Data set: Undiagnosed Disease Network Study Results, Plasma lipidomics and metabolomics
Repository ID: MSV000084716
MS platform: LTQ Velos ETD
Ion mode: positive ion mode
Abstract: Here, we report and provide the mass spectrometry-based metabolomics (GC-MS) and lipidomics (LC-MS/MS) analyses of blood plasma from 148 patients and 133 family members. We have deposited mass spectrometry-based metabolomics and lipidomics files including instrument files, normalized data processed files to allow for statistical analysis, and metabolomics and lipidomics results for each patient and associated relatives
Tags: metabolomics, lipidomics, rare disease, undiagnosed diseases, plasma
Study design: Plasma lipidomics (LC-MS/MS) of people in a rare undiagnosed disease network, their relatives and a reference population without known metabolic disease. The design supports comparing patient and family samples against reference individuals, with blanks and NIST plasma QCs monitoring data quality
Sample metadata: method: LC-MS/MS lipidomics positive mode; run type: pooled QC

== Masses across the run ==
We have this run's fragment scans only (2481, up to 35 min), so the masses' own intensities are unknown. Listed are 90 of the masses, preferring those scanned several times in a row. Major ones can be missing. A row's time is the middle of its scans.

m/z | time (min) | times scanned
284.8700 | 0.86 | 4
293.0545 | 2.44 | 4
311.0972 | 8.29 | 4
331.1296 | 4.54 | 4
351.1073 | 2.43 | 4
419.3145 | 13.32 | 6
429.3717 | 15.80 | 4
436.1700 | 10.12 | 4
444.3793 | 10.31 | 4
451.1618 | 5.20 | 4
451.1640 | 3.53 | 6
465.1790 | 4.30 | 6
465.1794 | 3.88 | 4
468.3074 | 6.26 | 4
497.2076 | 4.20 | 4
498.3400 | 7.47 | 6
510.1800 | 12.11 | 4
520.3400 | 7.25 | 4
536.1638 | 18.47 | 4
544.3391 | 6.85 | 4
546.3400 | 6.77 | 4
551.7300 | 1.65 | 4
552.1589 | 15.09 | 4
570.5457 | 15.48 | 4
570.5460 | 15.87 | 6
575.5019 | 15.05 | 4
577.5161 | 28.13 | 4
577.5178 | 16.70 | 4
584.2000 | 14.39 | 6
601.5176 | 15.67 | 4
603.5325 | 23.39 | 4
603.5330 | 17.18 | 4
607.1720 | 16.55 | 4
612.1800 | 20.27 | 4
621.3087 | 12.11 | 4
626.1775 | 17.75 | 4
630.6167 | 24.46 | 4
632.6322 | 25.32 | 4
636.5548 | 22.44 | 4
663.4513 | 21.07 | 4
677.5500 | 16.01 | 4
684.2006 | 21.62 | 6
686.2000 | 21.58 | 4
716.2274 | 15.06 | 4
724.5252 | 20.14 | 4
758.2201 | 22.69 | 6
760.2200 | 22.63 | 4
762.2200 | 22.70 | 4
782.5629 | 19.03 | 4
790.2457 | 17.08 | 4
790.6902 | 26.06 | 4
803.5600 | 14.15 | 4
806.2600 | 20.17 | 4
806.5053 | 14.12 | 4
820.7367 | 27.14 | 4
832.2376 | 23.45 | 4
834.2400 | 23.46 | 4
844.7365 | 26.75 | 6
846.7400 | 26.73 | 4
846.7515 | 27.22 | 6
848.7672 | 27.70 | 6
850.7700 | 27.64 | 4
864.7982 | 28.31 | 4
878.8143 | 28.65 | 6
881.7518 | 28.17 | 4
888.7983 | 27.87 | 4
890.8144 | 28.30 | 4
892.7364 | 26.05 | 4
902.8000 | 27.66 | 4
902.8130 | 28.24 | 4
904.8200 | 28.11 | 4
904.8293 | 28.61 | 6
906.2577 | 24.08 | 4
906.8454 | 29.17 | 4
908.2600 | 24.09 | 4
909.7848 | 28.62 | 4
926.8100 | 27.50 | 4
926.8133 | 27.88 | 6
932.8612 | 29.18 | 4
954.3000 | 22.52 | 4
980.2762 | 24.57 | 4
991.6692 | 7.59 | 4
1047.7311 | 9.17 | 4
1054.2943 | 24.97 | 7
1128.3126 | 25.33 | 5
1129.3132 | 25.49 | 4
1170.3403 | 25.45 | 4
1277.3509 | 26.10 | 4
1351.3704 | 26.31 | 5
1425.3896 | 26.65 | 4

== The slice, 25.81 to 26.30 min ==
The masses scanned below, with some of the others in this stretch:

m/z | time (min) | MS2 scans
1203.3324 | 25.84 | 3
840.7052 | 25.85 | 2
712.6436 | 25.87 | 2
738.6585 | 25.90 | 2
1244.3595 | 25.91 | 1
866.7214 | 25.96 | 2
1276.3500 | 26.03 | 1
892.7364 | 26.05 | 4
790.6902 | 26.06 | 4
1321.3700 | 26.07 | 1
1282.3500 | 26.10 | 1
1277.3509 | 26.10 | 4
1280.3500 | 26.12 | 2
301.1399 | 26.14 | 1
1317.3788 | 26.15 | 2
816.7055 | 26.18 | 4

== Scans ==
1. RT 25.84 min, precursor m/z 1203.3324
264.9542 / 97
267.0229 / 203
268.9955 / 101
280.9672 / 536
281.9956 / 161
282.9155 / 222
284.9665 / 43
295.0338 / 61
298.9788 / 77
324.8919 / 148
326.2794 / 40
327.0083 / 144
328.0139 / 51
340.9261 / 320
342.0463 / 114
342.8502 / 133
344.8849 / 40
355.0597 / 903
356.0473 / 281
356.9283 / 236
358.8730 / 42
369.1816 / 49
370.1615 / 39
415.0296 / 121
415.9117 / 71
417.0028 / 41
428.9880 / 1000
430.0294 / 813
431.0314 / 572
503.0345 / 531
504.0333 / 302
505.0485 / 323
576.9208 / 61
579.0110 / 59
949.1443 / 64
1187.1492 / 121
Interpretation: Likely siloxane background ion. A better scan would help confirm this. Estimated probability 0.93.

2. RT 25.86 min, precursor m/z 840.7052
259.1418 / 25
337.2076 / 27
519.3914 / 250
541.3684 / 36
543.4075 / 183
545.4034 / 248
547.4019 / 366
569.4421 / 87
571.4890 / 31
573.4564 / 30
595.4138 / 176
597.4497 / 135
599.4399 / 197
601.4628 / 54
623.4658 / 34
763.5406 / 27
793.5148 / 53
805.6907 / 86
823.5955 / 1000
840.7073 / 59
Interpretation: Tentative composition C53H94NO6+. A better scan would help confirm this. Some main peaks are unassigned, so the spectrum may be mixed.

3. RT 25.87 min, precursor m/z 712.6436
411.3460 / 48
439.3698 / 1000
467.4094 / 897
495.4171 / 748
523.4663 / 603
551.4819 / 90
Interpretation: The ion is C43H86NO6+.

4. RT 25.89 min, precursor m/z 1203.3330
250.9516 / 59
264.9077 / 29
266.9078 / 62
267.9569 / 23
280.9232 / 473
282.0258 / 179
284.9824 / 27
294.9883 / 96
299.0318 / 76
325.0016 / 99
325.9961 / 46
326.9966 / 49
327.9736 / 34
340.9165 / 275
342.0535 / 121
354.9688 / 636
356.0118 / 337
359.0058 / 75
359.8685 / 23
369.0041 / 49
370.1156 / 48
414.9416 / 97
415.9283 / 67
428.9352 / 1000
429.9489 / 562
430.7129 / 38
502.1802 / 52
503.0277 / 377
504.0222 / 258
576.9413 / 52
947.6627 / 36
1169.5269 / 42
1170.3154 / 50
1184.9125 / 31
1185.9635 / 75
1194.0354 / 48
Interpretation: Likely siloxane background ion. A better scan would help confirm this. Estimated probability 0.93.

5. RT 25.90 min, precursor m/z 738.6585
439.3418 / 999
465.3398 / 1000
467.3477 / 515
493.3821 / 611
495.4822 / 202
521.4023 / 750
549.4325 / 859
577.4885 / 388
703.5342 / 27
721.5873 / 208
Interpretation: The ion is C45H88NO6+. A better scan would help confirm this. Some main peaks are unassigned, so the spectrum may be mixed.

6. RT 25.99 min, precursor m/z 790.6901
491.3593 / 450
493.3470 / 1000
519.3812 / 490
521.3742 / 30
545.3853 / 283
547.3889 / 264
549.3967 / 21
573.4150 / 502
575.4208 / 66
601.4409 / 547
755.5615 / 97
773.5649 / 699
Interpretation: The ion is C49H92NO6+. A better scan would help confirm this. Some main peaks are unassigned, so the spectrum may be mixed.

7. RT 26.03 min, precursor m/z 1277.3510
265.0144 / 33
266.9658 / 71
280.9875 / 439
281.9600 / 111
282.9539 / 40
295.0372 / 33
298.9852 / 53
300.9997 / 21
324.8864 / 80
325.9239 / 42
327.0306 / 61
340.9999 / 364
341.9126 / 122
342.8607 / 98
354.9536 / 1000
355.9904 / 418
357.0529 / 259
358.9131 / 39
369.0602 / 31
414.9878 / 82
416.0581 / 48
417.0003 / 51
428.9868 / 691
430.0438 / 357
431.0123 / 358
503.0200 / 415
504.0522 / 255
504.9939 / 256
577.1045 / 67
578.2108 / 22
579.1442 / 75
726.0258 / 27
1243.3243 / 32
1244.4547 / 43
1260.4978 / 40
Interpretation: Likely siloxane background ion. A better scan would help confirm this. Estimated probability 0.93.

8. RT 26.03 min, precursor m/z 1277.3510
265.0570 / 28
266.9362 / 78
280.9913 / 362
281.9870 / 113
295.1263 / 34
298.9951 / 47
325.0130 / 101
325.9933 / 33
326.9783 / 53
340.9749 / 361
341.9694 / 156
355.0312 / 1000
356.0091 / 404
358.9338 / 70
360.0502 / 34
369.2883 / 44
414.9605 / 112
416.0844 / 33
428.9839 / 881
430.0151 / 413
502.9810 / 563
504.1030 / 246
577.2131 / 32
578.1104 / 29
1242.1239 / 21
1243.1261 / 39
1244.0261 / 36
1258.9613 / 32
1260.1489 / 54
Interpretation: Likely siloxane background ion. A better scan would help confirm this. Estimated probability 0.93.

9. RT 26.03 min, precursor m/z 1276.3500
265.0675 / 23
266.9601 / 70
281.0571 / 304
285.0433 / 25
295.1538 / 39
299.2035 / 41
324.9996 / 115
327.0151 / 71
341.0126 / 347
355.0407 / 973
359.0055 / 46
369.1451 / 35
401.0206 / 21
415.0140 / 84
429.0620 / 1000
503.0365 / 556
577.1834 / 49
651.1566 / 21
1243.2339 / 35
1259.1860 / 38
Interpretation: Likely siloxane background ion. A better scan would help confirm this. Estimated probability 0.93.

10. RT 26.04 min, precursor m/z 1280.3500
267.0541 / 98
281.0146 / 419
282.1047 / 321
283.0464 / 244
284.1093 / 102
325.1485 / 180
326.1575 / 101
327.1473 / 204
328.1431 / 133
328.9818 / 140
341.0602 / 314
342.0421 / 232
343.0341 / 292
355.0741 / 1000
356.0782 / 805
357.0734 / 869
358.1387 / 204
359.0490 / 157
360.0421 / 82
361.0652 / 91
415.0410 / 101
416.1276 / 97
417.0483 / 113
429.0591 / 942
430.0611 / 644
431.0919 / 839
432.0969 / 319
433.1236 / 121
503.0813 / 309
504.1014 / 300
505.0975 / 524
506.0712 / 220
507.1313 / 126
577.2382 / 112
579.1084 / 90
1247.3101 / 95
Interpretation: Likely siloxane background ion. A better scan would help confirm this. Estimated probability 0.93.

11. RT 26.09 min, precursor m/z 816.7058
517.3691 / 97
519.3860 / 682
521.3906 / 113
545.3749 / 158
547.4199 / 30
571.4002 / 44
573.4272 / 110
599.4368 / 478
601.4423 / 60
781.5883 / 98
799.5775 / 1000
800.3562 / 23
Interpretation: Tentative composition C51H94NO6+. A better scan would help confirm this. Some main peaks are unassigned, so the spectrum may be mixed.

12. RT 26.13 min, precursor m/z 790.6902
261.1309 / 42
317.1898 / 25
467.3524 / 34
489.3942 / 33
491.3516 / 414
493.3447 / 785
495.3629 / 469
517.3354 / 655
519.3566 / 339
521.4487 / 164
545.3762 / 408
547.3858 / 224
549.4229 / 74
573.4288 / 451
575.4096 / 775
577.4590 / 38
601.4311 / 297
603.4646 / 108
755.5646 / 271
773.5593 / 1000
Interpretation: Tentative composition C49H92NO6+. Some main peaks are unassigned, so the spectrum may be mixed.

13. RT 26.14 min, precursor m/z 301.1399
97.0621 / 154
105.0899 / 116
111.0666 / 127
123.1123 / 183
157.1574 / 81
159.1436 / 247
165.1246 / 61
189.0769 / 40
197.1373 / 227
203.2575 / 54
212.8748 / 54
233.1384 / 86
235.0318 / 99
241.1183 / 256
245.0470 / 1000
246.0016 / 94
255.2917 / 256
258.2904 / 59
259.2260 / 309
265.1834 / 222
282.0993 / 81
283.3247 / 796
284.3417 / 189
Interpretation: Precursor loses C2H4O2 to 241.1183. Fragments with one fitting formula: 111.0666 C4H7N4+.

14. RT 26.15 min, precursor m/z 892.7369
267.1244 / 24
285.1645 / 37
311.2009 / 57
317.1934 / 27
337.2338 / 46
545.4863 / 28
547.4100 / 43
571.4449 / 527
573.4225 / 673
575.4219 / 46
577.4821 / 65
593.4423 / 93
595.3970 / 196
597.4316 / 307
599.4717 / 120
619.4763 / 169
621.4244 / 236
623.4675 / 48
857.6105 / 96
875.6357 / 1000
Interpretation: Tentative composition C57H98NO6+. Some main peaks are unassigned, so the spectrum may be mixed.

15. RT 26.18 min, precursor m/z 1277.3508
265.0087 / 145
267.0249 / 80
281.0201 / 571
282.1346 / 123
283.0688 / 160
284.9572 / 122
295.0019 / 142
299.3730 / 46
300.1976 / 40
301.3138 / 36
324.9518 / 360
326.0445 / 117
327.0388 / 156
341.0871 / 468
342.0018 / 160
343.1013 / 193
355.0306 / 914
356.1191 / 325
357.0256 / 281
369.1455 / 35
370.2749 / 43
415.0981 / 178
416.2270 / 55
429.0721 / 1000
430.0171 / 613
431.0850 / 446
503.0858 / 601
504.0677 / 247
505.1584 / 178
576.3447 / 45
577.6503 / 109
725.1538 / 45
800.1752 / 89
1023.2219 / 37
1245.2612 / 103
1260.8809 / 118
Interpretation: Likely siloxane background ion. A better scan would help confirm this. Estimated probability 0.93.

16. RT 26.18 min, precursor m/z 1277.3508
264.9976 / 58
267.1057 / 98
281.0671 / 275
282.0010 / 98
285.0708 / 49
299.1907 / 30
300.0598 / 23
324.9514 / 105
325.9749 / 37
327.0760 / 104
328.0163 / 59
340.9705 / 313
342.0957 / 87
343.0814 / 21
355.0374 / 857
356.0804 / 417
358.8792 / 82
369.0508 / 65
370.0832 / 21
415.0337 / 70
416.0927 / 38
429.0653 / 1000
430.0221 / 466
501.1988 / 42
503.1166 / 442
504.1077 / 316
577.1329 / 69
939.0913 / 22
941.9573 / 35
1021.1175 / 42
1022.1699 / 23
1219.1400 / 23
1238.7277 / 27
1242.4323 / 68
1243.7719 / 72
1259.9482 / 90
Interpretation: Likely siloxane background ion. A better scan would help confirm this. Estimated probability 0.93.

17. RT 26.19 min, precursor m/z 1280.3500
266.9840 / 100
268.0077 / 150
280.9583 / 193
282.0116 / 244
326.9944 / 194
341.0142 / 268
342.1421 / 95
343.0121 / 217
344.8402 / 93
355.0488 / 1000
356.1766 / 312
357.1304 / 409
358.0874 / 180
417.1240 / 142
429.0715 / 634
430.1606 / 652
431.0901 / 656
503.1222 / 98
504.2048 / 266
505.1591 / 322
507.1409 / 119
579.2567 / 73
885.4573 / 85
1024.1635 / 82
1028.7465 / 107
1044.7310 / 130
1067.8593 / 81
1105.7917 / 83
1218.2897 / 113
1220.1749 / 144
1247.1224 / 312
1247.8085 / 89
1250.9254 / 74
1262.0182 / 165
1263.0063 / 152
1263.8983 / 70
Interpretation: Likely siloxane background ion. A better scan would help confirm this. Estimated probability 0.93.

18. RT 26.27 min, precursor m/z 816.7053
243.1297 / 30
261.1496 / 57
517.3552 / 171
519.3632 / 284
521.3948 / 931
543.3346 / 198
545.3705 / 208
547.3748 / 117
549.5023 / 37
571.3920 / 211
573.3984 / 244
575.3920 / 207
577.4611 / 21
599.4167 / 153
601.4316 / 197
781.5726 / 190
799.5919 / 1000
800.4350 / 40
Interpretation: Tentative composition C51H94NO6+. Some main peaks are unassigned, so the spectrum may be mixed.

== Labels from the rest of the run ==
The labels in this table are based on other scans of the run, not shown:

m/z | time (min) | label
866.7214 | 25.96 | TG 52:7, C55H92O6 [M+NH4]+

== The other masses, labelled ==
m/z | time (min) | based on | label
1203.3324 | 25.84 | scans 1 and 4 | probably a siloxane background ion
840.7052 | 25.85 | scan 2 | tentatively C53H94NO6+ (the spectrum may be mixed)
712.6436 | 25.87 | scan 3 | probably C43H86NO6+
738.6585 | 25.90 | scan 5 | probably C45H88NO6+ (the spectrum may be mixed)
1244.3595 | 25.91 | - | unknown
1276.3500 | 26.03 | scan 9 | probably a siloxane background ion
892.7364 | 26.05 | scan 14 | tentatively C57H98NO6+ (the spectrum may be mixed)
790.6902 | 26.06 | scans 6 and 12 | probably C49H92NO6+ (the spectrum may be mixed)
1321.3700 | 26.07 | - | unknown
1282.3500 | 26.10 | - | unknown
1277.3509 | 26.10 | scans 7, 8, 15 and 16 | probably a siloxane background ion
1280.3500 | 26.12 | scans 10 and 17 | probably a siloxane background ion
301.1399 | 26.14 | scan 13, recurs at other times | unknown (perhaps background, or a peak's tail)
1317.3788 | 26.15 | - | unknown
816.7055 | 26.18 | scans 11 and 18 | tentatively C51H94NO6+ (the spectrum may be mixed)